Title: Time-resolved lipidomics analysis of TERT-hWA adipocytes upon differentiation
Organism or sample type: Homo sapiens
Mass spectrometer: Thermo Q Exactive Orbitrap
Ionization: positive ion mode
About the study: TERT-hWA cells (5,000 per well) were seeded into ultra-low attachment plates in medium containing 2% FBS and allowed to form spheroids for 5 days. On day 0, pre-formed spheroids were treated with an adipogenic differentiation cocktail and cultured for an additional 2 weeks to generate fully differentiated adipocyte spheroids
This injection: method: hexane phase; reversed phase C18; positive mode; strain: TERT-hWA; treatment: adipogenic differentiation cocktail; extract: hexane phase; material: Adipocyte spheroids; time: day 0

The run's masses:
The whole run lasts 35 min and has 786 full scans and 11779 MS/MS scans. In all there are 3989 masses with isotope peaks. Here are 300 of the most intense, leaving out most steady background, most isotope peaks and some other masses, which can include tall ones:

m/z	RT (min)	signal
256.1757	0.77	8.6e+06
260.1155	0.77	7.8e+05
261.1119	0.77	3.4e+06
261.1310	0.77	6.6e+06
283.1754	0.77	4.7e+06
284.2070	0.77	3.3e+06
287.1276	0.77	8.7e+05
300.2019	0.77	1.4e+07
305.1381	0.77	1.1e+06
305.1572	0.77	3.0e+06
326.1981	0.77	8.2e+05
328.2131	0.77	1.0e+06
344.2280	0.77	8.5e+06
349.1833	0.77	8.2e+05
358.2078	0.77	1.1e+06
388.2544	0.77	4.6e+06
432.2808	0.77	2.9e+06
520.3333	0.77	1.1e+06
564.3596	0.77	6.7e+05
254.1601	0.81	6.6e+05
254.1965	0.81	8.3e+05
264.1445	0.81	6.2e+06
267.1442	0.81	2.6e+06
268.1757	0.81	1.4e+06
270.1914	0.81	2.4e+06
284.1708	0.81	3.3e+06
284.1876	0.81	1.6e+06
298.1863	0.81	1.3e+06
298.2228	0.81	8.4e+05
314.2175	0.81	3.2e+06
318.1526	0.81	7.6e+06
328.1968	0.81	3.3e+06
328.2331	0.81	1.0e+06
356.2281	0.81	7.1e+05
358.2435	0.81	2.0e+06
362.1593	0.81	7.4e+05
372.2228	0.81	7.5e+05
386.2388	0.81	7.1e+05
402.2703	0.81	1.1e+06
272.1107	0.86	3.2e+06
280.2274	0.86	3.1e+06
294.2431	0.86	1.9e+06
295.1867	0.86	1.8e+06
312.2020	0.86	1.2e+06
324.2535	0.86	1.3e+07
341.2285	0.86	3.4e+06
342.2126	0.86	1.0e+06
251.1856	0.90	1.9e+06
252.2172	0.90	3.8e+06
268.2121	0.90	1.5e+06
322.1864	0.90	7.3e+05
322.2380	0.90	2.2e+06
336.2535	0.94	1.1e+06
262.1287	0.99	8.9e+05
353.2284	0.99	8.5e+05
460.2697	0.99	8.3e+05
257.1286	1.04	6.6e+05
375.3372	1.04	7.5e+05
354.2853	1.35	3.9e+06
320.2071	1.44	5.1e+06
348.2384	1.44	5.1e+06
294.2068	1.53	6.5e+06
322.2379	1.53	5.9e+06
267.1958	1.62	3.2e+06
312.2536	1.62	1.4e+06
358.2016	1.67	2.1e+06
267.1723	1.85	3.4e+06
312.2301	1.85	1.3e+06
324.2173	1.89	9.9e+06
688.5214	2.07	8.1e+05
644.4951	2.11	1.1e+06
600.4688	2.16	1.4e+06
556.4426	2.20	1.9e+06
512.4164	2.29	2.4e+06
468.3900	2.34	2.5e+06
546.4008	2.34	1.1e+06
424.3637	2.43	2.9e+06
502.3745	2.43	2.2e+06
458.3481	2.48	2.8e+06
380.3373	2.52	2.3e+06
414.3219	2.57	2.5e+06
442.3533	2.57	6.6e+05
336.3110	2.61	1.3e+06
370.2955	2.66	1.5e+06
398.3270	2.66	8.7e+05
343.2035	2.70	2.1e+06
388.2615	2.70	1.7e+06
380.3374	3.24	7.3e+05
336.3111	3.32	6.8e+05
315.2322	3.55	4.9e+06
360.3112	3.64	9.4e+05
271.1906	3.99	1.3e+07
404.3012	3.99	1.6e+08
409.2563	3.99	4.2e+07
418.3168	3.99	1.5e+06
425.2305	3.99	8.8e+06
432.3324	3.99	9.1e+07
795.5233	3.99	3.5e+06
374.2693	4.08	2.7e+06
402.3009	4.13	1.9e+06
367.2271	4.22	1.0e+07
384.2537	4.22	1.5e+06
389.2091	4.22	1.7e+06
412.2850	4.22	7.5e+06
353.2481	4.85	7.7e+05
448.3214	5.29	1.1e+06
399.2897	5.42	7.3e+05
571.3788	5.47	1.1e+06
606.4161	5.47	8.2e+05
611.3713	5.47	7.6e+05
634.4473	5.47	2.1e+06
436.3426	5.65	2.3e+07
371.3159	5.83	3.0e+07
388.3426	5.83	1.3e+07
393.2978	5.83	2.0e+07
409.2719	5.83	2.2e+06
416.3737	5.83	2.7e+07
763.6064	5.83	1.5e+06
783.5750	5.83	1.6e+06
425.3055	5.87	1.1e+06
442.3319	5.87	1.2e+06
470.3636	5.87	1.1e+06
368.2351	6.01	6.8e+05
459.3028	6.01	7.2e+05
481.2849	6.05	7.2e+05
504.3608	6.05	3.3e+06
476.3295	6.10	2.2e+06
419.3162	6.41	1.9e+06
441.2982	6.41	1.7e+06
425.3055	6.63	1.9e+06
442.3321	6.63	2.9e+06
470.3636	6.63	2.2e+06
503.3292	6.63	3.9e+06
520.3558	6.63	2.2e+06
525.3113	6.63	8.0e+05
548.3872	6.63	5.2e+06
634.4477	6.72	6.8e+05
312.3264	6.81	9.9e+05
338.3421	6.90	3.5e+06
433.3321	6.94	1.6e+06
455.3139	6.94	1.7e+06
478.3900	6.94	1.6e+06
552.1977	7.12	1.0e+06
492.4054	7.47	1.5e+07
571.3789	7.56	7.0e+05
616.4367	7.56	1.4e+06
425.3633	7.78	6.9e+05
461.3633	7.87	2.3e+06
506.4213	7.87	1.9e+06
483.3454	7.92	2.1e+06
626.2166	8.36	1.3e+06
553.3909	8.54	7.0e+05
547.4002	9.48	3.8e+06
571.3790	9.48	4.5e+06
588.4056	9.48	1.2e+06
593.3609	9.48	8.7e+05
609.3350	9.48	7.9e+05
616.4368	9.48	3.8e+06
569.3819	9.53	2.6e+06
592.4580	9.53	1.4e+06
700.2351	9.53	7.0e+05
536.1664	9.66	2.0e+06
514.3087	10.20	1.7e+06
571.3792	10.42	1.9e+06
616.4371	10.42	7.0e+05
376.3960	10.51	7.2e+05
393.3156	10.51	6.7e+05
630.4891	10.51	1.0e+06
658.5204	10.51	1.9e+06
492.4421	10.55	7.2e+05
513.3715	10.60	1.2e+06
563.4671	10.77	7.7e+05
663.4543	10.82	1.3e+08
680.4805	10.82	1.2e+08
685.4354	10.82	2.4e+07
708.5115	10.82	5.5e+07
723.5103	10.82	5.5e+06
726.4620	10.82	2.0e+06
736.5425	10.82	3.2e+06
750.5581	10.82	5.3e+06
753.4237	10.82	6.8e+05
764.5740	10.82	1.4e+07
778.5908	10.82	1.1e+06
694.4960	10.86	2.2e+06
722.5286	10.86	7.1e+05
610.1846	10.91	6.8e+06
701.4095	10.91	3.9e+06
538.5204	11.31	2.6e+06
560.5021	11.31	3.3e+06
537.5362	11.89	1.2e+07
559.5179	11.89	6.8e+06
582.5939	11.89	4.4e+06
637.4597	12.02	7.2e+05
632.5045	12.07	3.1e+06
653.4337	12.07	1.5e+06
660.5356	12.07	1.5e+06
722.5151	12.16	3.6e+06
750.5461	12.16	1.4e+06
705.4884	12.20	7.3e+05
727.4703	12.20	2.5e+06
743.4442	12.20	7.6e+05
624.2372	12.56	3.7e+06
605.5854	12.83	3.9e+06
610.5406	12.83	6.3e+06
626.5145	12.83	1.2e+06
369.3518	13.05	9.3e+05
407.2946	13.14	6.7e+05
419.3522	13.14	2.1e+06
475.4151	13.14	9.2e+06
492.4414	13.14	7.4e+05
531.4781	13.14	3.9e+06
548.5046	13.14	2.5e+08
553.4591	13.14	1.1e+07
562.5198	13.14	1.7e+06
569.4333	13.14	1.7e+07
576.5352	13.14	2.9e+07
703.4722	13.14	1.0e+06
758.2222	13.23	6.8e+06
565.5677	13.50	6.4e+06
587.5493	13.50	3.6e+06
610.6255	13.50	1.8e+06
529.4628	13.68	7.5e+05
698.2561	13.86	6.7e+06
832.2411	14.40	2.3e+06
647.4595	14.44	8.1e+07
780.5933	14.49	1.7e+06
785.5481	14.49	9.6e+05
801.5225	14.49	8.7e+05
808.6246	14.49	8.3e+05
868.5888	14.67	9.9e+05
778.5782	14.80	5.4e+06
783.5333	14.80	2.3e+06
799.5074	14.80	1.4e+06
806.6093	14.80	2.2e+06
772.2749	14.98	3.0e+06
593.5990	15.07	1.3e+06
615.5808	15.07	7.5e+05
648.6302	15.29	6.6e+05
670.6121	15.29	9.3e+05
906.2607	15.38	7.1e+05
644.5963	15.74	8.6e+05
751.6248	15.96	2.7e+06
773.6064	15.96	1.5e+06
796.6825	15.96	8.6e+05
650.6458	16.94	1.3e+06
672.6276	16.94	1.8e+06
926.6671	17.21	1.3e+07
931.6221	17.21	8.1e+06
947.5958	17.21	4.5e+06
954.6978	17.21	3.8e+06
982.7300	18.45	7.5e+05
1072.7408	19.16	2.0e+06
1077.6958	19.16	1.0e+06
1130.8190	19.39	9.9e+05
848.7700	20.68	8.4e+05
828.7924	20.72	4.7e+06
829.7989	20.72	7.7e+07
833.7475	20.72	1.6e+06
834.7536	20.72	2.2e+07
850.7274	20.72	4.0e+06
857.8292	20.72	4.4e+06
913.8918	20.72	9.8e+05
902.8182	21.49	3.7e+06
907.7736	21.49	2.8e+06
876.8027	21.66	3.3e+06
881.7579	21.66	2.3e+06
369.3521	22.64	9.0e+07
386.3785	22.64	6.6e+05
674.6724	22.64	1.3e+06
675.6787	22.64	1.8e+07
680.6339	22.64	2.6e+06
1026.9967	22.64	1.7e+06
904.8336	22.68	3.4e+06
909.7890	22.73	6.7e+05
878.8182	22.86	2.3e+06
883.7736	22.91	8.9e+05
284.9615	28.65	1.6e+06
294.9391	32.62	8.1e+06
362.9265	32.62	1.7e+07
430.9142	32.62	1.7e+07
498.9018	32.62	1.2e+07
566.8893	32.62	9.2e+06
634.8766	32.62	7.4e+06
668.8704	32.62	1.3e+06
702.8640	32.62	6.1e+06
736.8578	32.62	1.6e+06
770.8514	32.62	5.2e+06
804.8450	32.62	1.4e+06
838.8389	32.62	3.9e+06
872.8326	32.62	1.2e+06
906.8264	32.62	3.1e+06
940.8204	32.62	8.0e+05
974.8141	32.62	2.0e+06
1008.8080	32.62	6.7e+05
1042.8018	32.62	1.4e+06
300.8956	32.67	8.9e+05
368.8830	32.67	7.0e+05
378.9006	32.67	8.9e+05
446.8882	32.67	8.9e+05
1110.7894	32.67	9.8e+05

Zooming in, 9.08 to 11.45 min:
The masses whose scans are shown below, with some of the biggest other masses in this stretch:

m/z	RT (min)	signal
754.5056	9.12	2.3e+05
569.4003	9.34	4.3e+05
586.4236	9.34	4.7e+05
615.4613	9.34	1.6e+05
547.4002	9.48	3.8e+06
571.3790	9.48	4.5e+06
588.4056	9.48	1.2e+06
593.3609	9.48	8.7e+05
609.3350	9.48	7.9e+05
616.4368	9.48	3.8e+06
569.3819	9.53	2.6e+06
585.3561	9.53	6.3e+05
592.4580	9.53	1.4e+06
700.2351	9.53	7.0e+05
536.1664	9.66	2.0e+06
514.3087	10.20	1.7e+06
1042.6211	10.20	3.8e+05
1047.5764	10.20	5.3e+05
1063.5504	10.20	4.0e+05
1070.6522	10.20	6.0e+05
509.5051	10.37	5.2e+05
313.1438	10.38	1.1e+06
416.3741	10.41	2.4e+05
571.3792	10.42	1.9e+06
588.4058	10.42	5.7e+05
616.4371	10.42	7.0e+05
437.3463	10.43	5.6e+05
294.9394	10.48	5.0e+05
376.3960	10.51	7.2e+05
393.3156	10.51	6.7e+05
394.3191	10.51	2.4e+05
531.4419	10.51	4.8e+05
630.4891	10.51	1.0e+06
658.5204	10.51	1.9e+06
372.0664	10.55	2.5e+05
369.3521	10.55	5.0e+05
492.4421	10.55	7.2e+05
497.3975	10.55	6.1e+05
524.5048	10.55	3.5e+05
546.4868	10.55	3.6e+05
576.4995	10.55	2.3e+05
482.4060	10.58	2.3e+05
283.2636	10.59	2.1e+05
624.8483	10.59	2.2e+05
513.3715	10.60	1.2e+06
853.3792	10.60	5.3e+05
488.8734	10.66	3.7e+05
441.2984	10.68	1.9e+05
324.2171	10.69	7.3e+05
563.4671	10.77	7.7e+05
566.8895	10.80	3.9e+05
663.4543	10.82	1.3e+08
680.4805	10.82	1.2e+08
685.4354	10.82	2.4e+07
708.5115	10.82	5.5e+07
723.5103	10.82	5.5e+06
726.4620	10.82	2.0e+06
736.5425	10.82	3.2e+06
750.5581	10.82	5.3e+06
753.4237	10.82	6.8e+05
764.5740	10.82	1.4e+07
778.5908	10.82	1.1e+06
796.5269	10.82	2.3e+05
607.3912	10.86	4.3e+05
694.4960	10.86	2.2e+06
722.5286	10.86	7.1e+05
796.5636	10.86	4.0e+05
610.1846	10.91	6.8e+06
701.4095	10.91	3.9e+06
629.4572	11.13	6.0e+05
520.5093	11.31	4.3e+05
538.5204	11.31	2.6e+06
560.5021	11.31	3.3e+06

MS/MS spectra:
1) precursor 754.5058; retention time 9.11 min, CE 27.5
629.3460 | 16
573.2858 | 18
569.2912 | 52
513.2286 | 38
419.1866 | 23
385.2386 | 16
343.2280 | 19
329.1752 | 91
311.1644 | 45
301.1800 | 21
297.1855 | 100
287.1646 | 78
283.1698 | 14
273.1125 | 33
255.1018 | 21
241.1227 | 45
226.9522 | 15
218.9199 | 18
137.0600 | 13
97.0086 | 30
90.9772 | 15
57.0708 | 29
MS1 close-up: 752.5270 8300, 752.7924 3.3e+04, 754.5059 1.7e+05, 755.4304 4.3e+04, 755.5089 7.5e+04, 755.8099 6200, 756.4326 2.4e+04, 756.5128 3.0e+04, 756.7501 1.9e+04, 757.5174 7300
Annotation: Candidate ion formulas, none certain: C48H68NO6+, score 0.52. If C48H68NO6+: assigned ions: 569.2912 C36H41O6+, 513.2286 C32H33O6+, 419.1866 C26H27O5+, 385.2386 C24H33O4+, 343.2280 C22H31O3+, 329.1752 C20H25O4+, 311.1644 C20H23O3+, 301.1800 C19H25O3+, 297.1855 C20H25O2+, 287.1646 C18H23O3+, 283.1698 C19H23O2+, 273.1125 C16H17O4+, 255.1018 C16H15O3+, 241.1227 C16H17O2+, 137.0600 C8H9O2+, 57.0708 C4H9+. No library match.

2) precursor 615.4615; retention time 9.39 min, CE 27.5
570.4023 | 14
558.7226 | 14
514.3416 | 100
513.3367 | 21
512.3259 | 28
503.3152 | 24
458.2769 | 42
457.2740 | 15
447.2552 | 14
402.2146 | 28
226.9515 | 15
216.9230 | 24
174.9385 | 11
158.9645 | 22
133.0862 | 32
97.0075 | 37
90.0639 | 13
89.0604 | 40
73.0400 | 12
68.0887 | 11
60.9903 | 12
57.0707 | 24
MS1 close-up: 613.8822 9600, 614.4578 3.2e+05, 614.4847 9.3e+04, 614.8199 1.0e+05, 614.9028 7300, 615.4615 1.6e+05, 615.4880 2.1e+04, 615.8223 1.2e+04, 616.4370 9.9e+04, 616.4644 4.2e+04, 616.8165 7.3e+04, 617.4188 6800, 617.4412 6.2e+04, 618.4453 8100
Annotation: Low-mass fragments fit 133.0862 C6H13O3+, 89.0604 C4H9O2+, 73.0400 C2H5N2O+. No formula scored well. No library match.

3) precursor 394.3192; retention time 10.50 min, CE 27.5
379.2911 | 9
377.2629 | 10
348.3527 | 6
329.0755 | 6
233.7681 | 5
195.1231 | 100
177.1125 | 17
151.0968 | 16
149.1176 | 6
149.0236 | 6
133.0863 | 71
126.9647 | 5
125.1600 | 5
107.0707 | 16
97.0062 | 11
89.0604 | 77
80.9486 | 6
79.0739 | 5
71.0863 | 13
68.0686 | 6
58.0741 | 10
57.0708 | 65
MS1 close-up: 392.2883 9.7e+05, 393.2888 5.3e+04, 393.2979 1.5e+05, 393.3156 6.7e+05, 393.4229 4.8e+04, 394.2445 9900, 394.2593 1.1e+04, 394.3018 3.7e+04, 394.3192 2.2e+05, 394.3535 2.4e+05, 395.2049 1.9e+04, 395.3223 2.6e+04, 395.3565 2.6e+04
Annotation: Low-mass fragments fit 151.0968 C6H15O4+, 149.1176 C7H17O3+, 133.0863 C6H13O3+, 107.0707 C4H11O3+, 89.0604 C4H9O2+. No formula scored well. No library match. The spectrum may be mixed.

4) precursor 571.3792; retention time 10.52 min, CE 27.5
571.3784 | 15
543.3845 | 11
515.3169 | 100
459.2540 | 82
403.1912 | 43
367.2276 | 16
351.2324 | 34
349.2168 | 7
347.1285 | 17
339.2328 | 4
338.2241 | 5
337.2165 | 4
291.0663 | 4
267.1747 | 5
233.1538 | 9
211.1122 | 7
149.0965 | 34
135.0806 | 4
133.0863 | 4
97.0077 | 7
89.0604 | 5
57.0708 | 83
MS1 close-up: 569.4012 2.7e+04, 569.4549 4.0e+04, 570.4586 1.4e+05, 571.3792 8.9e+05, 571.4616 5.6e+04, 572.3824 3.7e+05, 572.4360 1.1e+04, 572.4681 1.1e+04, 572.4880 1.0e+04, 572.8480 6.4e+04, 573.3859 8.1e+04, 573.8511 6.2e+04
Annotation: Neutral losses: CO to 543.3845, C4H8 to 515.3169. Low-mass fragments fit 149.0965 C10H13O+, 89.0604 C4H9O2+. No formula scored well. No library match.

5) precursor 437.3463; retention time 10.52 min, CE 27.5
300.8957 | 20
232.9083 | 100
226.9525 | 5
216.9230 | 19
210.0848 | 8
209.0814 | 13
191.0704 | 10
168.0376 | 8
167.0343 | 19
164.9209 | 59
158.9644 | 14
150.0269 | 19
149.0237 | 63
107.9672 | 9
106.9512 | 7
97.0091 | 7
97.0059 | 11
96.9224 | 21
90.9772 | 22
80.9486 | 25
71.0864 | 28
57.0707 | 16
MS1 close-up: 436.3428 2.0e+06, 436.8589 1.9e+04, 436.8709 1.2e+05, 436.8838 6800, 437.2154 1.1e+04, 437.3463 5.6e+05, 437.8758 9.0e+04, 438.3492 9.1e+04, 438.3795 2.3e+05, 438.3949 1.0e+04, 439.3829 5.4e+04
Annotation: Ion formula C26H46NO4+; adduct and structure open. What was isolated is the M+1 isotope of that ion.

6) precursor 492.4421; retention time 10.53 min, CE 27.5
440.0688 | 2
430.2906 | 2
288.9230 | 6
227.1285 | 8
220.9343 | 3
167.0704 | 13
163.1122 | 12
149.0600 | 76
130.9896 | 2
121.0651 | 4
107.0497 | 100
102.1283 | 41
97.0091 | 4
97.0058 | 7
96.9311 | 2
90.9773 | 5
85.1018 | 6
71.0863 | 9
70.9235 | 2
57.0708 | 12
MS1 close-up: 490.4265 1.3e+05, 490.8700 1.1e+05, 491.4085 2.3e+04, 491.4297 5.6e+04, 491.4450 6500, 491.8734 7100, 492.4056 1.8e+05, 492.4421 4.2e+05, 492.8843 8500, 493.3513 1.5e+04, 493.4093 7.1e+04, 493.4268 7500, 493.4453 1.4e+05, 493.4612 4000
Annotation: Ion formula C31H58NO3+; adduct and structure open. Class: Fatty Acyls.
Peaks:
57.0708: C4H9+
71.0863: C5H11+
85.1018: C6H13+
107.0497: C7H7O+
121.0651: C8H9O+
149.0600: C9H9O2+
163.1122: C11H15O+
167.0704: C9H11O3+

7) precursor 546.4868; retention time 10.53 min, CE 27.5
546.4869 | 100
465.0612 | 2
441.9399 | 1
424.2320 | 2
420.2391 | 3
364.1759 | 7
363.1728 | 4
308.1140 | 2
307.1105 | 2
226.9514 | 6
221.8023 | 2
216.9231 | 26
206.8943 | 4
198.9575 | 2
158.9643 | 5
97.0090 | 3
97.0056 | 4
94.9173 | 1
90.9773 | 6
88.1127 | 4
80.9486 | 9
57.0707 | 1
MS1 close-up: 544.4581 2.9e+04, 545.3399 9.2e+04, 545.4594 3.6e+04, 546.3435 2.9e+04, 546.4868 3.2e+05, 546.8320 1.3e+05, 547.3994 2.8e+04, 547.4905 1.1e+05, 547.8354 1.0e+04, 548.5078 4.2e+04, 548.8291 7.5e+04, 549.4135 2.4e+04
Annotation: Ion formula C33H65NNaO3+; adduct and structure open. Another ion of the same compound would help confirm this.

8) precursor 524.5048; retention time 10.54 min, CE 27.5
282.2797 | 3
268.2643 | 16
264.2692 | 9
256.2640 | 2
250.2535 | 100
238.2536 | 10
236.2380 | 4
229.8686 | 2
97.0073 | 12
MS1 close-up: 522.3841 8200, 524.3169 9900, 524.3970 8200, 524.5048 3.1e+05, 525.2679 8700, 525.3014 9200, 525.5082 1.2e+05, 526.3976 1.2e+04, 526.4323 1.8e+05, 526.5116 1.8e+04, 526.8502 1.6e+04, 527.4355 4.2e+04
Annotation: Ion C33H66NO3+, likely [M+H]+ of C33H65NO3; structure open. Class: Sphingolipids.
Peaks:
238.2536: C16H32N+
250.2535: C17H32N+
264.2692: C18H34N+
268.2643: C17H34NO+

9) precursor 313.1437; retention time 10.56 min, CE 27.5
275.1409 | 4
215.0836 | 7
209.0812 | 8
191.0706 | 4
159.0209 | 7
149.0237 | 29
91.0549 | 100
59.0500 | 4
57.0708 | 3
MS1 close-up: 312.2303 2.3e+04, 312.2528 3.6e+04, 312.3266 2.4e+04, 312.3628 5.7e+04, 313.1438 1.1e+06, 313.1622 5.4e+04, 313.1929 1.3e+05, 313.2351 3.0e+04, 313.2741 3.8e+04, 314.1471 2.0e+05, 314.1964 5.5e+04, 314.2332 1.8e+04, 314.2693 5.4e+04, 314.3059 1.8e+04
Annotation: [M+H]+ of C19H20O4; probably Benzyl butyl phthalate, CCCCOC(=O)c1ccccc1C(=O)OCc1ccccc1 or a near isomer. Class: Benzene and substituted derivatives.
Peaks:
91.0549: C7H7+
149.0237: C8H5O3+
191.0706: C11H11O3+
209.0812: C11H13O4+

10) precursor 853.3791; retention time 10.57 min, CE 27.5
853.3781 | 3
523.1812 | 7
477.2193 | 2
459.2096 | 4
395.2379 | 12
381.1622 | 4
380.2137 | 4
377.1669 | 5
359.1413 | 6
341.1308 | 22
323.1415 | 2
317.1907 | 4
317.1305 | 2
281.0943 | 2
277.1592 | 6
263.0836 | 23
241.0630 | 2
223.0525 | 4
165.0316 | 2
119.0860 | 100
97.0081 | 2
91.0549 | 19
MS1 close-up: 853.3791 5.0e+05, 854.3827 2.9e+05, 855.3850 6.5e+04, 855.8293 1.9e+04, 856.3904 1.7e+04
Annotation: [M+H]+ of C53H58O6P2; a weak lead is CC(C)(c1ccccc1)c1ccc(OP2OCC3(CO2)COP(Oc2ccc(C(C)(C)c4ccccc4)cc2C(C)(C)c2ccccc2)OC3)c(C(C)(C)c2ccccc2)c1 or something close to it.
Ranked candidates for C53H58O6P2 [M+H]+:
CC(C)(c1ccccc1)c1ccc(OP2OCC3(CO2)COP(Oc2ccc(C(C)(C)c4ccccc4)cc2C(C)(C)c2ccccc2)OC3)c(C(C)(C)c2ccccc2)c1: 0.26
CC(C)(c1ccccc1)c1ccc(OP2OCC3(CO2)COP(Oc2ccc(C(C)(C)c4ccccc4)cc2C(C)(C)c2ccccc2)OC3)c(CCCc2ccccc2)c1: 0.06
not listed: 0.68
Peaks:
91.0549: C7H7+
119.0860: C9H11+
263.0836: C14H16O3P+
277.1592: C20H21O+
317.1907: C23H25O+
341.1308: C20H22O3P+
395.2379: C29H31O+
523.1812: C29H33O5P2+
853.3781: C53H59O6P2+ (precursor)

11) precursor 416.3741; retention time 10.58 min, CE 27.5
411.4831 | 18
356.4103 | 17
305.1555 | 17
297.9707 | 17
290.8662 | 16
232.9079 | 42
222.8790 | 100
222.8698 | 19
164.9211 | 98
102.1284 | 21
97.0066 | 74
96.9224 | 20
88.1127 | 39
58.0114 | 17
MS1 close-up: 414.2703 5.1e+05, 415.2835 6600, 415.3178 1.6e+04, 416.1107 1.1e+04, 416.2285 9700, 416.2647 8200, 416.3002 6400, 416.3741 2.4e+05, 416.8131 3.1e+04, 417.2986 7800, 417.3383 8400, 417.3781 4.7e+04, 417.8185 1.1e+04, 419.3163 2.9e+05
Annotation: Ion formula probably C24H50NO4+. A better scan would help confirm this. Much of the strong signal is not assigned to this ion.

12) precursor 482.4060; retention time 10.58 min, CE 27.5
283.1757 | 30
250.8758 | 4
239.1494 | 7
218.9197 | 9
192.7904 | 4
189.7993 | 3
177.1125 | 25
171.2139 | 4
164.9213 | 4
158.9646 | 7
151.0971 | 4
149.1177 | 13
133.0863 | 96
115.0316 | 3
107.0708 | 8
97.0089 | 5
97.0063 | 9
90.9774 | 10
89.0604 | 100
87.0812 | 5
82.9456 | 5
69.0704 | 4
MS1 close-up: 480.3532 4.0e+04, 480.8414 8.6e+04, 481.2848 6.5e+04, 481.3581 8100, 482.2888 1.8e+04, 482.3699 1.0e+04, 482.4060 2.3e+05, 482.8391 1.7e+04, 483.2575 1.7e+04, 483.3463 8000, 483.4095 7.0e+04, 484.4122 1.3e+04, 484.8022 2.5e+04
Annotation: Ion C25H56NO7+, likely [M+NH4]+ of C25H52O7; structure open. Class: Organooxygen compounds.
Ranked candidates for C25H52O7 [M+NH4]+:
CCCCCCCCCCCCCOCCOCCOCCOCCOCCOCCO: 0.27
CCCCCCCCCCCC(C)OCCOCCOCCOCCOCCOCCO (in silico): 0.08
not listed: 0.65
Peaks:
87.0812: C5H11O+
107.0708: C4H11O3+
149.1177: C7H17O3+
151.0971: C6H15O4+
239.1494: C10H23O6+
283.1757: C12H27O7+

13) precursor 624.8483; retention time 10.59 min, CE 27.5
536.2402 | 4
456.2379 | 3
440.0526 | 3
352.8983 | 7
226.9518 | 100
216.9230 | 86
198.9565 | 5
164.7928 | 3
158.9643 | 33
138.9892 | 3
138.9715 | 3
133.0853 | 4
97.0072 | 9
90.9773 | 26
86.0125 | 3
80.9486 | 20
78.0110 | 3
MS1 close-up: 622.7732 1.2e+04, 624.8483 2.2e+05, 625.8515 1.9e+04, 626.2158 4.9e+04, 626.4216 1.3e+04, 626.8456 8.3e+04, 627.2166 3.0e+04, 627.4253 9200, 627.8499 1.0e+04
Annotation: Reads as inorganic or metal-containing ion.

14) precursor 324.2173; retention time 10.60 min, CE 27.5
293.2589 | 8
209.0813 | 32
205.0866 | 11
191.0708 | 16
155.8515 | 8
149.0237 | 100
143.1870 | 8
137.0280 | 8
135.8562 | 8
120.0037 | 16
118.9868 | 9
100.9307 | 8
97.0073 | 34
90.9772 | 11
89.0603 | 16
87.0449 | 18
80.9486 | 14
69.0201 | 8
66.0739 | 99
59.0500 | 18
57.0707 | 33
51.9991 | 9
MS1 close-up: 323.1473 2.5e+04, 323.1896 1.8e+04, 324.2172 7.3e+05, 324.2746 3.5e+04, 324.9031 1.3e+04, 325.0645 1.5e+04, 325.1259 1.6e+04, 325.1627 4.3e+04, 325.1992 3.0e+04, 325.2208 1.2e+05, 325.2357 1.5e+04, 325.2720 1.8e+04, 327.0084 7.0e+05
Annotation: Ion formula C18H30NO4+; adduct and structure open. Class: Benzene and substituted derivatives. A better scan would help confirm this.
Ranked candidates for C18H26O4 [M+NH4]+:
2-O-heptyl 1-O-propyl benzene-1,2-dicarboxylate, CCCCCCCOC(=O)c1ccccc1C(=O)OCCC: 0.13
CCCOC(=O)c1ccccc1C(=O)OC(C(C)C)C(C)C: 0.05
4-O-heptyl 1-O-propyl benzene-1,4-dicarboxylate, CCCCCCCOC(=O)c1ccc(C(=O)OCCC)cc1: 0.04
not listed: 0.78
Peaks:
57.0707: C4H9+
59.0500: C3H7O+
87.0449: C4H7O2+
149.0237: C8H5O3+
209.0813: C11H13O4+

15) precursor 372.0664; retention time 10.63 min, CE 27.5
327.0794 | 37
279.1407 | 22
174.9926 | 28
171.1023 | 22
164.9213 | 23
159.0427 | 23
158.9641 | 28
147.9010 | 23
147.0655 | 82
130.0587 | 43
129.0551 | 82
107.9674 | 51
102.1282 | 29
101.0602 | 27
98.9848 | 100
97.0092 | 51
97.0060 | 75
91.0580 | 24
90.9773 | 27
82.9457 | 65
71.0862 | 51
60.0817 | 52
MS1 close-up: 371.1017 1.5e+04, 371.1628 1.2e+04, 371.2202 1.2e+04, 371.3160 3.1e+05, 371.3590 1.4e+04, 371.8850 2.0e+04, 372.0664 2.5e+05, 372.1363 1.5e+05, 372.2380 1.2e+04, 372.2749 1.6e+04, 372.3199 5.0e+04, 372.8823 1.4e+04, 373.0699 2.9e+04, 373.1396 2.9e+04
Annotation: Low-mass fragments fit 171.1023 C9H15O3+, 147.0655 C6H11O4+, 129.0551 C6H9O3+, 102.1282 C6H16N+, 101.0602 C5H9O2+. Candidate ion formulas, none certain: C15H19NO6PS+, score 0.09. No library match. The spectrum may be mixed.

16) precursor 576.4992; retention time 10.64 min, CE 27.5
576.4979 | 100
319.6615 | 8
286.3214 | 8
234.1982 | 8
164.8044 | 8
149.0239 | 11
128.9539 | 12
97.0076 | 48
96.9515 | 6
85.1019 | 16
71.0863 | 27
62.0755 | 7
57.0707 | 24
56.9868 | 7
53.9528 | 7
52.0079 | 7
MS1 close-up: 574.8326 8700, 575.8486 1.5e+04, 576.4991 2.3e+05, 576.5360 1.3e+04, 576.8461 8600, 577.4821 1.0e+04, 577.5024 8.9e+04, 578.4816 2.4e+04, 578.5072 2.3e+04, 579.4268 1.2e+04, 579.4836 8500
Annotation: Ion formula probably C36H66NO4+. A better scan would help confirm this.

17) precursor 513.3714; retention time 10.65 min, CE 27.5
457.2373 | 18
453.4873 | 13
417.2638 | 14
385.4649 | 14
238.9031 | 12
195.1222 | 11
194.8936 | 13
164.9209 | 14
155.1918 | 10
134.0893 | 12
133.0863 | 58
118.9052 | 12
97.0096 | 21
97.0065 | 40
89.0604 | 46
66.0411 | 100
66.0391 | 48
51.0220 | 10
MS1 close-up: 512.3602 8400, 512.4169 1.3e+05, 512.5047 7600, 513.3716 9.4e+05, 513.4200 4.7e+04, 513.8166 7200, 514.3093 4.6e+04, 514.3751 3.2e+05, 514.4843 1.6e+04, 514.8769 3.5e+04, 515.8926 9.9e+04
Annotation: Comes out with scan 6, and the two masses fit one molecule, C31H54O3, as [M+NH4]+ there and [M+K]+ here. So this ion is probably C31H54KO3+.

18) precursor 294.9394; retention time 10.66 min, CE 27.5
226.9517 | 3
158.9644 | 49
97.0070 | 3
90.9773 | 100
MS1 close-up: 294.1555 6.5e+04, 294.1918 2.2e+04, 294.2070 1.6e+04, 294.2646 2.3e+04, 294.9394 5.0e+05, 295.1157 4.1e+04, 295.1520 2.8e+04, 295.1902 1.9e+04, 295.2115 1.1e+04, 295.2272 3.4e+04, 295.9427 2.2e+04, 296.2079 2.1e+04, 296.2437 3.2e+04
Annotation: Reads as salt cluster ion.

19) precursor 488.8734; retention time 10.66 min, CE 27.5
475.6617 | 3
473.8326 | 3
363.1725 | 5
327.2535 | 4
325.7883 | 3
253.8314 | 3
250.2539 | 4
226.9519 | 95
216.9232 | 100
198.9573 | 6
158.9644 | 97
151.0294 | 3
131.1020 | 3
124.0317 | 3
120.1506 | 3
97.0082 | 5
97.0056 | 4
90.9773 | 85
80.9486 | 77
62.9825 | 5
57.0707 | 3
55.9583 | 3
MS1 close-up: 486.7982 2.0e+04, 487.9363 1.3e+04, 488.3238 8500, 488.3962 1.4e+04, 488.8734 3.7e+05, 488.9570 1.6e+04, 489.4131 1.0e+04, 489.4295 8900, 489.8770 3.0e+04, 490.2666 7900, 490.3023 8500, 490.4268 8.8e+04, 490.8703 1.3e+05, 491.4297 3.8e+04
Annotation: Reads as inorganic or metal-containing ion.

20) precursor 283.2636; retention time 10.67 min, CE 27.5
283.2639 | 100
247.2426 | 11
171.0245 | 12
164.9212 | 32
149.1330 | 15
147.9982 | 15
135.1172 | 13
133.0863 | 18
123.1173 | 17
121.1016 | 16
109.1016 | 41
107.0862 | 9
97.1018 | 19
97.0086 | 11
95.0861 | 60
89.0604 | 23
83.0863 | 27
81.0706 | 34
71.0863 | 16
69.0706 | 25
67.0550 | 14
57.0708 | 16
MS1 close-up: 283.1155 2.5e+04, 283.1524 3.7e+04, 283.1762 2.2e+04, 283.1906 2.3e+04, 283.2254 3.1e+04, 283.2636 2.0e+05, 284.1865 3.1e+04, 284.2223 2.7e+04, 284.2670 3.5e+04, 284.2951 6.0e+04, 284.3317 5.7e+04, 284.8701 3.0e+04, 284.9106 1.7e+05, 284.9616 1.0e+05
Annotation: Ion C18H35O2+, likely [M+H]+ of C18H34O2; structure open.
Peaks:
57.0708: C4H9+
67.0550: C5H7+
69.0706: C5H9+
71.0863: C5H11+
81.0706: C6H9+
83.0863: C6H11+
95.0861: C7H11+
97.1018: C7H13+
107.0862: C8H11+
109.1016: C8H13+
121.1016: C9H13+
123.1173: C9H15+
135.1172: C10H15+
149.1330: C11H17+
247.2426: C18H31+ loss of 2 H2O
283.2639: C18H35O2+ (precursor)

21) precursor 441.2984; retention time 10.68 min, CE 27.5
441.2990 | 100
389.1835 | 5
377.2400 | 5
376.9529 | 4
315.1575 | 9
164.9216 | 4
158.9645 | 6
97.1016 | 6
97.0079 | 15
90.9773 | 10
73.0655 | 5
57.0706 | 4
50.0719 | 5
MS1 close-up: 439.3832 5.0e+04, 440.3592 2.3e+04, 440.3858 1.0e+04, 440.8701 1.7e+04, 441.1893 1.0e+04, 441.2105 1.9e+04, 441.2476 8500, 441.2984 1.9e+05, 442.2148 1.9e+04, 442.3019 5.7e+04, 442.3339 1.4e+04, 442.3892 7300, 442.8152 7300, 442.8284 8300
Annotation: Ion formula C26H42NaO4+; adduct and structure open.

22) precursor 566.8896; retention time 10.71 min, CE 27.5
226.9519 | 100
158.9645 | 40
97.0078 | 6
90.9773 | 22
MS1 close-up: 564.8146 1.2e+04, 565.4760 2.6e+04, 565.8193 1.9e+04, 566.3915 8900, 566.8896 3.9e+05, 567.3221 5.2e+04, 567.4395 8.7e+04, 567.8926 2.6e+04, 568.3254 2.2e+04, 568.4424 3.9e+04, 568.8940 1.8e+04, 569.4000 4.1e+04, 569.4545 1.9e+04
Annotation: Reads as salt cluster ion.

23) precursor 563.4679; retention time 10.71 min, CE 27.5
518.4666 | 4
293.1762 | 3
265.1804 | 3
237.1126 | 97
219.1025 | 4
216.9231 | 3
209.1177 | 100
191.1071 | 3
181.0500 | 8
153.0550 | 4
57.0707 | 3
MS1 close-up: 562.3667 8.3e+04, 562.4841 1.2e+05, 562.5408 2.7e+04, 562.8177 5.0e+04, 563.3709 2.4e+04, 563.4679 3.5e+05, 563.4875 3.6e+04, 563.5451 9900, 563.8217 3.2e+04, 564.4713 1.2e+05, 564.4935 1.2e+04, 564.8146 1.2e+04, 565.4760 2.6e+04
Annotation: Ion C35H63O5+, likely [M+H]+ of C35H62O5; structure open.
Peaks:
181.0500: C9H9O4+
209.1177: C12H17O3+
219.1025: C13H15O3+
237.1126: C13H17O4+

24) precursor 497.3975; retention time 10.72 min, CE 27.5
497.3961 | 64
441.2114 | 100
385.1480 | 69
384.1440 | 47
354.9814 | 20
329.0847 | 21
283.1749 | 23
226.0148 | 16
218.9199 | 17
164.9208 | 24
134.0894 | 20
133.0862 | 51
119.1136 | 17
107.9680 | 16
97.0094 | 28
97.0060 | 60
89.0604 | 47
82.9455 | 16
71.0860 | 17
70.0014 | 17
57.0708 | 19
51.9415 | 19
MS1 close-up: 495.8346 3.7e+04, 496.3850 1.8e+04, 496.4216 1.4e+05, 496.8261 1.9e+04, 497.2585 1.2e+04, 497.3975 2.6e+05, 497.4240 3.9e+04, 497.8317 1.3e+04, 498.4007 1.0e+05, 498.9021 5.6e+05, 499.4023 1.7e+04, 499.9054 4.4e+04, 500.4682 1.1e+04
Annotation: Elutes with scan 6, and together they fit one molecule, C31H54O3, as [M+NH4]+ there and [M+Na]+ here. That would make the ion C31H54NaO3+.

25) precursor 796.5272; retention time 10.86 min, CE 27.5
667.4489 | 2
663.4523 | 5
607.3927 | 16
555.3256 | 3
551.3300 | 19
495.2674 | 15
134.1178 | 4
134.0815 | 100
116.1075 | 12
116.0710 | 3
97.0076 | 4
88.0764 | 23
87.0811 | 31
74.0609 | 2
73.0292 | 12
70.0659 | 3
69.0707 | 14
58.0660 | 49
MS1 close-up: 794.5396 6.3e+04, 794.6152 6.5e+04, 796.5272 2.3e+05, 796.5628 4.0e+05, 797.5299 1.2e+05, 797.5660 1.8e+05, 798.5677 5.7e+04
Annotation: Low-mass fragments fit 134.0815 C5H12NO3+, 116.1075 C6H14NO+, 88.0764 C4H10NO+, 87.0811 C5H11O+. No formula scored well. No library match. The spectrum may be mixed.

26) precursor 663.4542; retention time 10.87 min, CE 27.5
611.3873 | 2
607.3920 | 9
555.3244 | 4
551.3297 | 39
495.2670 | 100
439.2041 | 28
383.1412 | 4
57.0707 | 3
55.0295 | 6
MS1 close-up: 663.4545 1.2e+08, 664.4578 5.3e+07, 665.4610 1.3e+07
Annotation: Tris(2,4-di-tert-butylphenyl)phosphate, C42H63O4P, [M+H]+, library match (level 2). SMILES CC(C)(C)c1ccc(OP(=O)(Oc2ccc(C(C)(C)C)cc2C(C)(C)C)Oc2ccc(C(C)(C)C)cc2C(C)(C)C)c(C(C)(C)C)c1. Belongs to Organic acids and derivatives / Organic phosphoric acids and derivatives.
Peaks:
383.1412: C22H24O4P+
439.2041: C26H32O4P+
495.2670: C30H40O4P+
551.3297: C34H48O4P+
607.3920: C38H56O4P+ loss of C4H8

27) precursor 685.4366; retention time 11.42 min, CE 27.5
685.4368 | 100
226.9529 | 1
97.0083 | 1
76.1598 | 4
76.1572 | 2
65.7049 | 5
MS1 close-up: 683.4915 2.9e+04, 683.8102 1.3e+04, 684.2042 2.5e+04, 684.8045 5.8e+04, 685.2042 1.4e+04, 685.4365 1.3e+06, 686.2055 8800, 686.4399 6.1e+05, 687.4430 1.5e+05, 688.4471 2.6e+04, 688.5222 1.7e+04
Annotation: This mass peaks at the same time as that of scan 26, and the two masses fit one molecule, C42H63O4P, as [M+H]+ there and [M+Na]+ here. That would make the ion C42H63NaO4P+.

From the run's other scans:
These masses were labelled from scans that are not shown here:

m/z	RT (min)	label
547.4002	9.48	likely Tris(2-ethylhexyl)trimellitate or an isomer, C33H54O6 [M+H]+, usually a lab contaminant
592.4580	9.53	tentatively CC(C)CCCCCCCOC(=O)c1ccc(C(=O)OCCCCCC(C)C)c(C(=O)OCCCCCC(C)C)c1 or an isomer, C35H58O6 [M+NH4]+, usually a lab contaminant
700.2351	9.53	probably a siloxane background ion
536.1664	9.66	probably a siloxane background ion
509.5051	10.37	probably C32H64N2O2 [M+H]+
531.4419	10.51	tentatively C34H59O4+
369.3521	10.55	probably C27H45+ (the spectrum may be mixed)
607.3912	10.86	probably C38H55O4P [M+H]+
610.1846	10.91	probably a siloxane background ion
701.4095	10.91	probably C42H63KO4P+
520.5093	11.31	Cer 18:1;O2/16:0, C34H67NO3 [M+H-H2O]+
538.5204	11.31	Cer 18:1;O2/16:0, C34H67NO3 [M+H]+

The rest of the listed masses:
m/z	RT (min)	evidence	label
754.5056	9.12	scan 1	unassigned
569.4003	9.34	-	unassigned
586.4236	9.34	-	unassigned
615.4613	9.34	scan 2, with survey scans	probably an isotope peak of 614.4578
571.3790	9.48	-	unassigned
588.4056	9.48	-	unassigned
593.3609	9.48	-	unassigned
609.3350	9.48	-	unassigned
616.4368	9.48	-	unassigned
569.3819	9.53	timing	probably [M+Na]+ of the molecule that gives 547.4002 (likely Tris(2-ethylhexyl)trimellitate or an isomer), usually a lab contaminant
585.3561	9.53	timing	probably [M+K]+ of the molecule that gives 547.4002 (likely Tris(2-ethylhexyl)trimellitate or an isomer), usually a lab contaminant
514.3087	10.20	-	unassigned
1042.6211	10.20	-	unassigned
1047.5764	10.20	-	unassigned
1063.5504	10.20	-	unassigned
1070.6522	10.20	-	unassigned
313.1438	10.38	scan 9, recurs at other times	likely Benzyl butyl phthalate or an isomer, C19H20O4 [M+H]+, usually a lab contaminant (perhaps background, or a peak's tail)
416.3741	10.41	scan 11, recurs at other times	tentatively C24H50NO4+ (the spectrum may be mixed) (perhaps background, or a peak's tail)
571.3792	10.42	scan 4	unassigned
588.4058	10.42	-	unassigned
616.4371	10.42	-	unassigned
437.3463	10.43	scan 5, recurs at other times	perhaps an isotope peak of C26H46NO4+ (perhaps background, or a peak's tail)
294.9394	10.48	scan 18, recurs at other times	probably a salt cluster ion (perhaps background, or a peak's tail)
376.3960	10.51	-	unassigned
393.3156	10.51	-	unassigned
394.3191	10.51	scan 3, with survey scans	probably an isotope peak of 393.3156
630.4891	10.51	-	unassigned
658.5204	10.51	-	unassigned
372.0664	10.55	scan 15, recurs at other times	unassigned (perhaps background, or a peak's tail)
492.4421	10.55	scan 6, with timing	probably [M+NH4]+ of the molecule that gives 513.3715 (C31H54O3)
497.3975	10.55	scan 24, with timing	probably [M+Na]+ of the molecule that gives 513.3715 (C31H54O3)
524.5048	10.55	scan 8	probably C33H65NO3 [M+H]+
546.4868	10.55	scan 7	probably C33H65NNaO3+
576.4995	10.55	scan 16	tentatively C36H66NO4+
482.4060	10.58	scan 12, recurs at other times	probably C25H52O7 [M+NH4]+ (perhaps background, or a peak's tail)
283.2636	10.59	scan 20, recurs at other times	probably C18H34O2 [M+H]+ (perhaps background, or a peak's tail)
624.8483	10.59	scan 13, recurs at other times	probably an inorganic or metal-containing ion (perhaps background, or a peak's tail)
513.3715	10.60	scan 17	probably C31H54KO3+ (the spectrum may be mixed), which with 497.3975 and 492.4421 fits [M+K]+ of C31H54O3
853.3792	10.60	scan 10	tentatively CC(C)(c1ccccc1)c1ccc(OP2OCC3(CO2)COP(Oc2ccc(C(C)(C)c4ccccc4)cc2C(C)(C)c2ccccc2)OC3)c(C(C)(C)c2ccccc2)c1 or an isomer, C53H58O6P2 [M+H]+
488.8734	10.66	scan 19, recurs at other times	probably an inorganic or metal-containing ion (perhaps background, or a peak's tail)
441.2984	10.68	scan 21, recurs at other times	probably C26H42NaO4+ (perhaps background, or a peak's tail)
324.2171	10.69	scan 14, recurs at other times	probably C18H30NO4+ (perhaps background, or a peak's tail)
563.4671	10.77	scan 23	probably C35H62O5 [M+H]+
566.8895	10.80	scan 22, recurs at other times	probably a salt cluster ion (perhaps background, or a peak's tail)
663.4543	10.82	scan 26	putatively Tris(2,4-di-tert-butylphenyl)phosphate, C42H63O4P [M+H]+, usually a lab contaminant
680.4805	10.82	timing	probably [M+NH4]+ of the molecule that gives 663.4543 (putatively Tris(2,4-di-tert-butylphenyl)phosphate), usually a lab contaminant
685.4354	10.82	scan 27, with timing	probably [M+Na]+ of the molecule that gives 663.4543 (putatively Tris(2,4-di-tert-butylphenyl)phosphate), usually a lab contaminant
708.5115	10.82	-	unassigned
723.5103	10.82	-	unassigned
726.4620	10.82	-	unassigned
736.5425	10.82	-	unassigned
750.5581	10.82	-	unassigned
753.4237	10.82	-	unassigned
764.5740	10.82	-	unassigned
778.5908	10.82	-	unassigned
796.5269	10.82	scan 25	unassigned
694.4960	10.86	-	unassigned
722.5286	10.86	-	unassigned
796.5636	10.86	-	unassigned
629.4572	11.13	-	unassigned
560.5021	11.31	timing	probably [M+Na]+ of the molecule that gives 538.5204 (Cer 18:1;O2/16:0)

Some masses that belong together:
- At 9.48 min, 3 masses probably come from one molecule, likely Tris(2-ethylhexyl)trimellitate or an isomer (C33H54O6), usually a lab contaminant: 547.4002 [M+H]+, 569.3819 [M+Na]+ and 585.3561 [M+K]+.
- At 10.60 min, 3 masses probably come from one molecule, C31H54O3: 513.3715 [M+K]+, 497.3975 [M+Na]+ and 492.4421 [M+NH4]+.
- At 10.82 min, 3 masses probably come from one molecule, putatively Tris(2,4-di-tert-butylphenyl)phosphate (C42H63O4P), usually a lab contaminant: 663.4543 [M+H]+, 685.4354 [M+Na]+ and 680.4805 [M+NH4]+.
- At 11.31 min, 2 masses probably come from one molecule, Cer 18:1;O2/16:0 (C34H67NO3): 538.5204 [M+H]+ and 560.5021 [M+Na]+.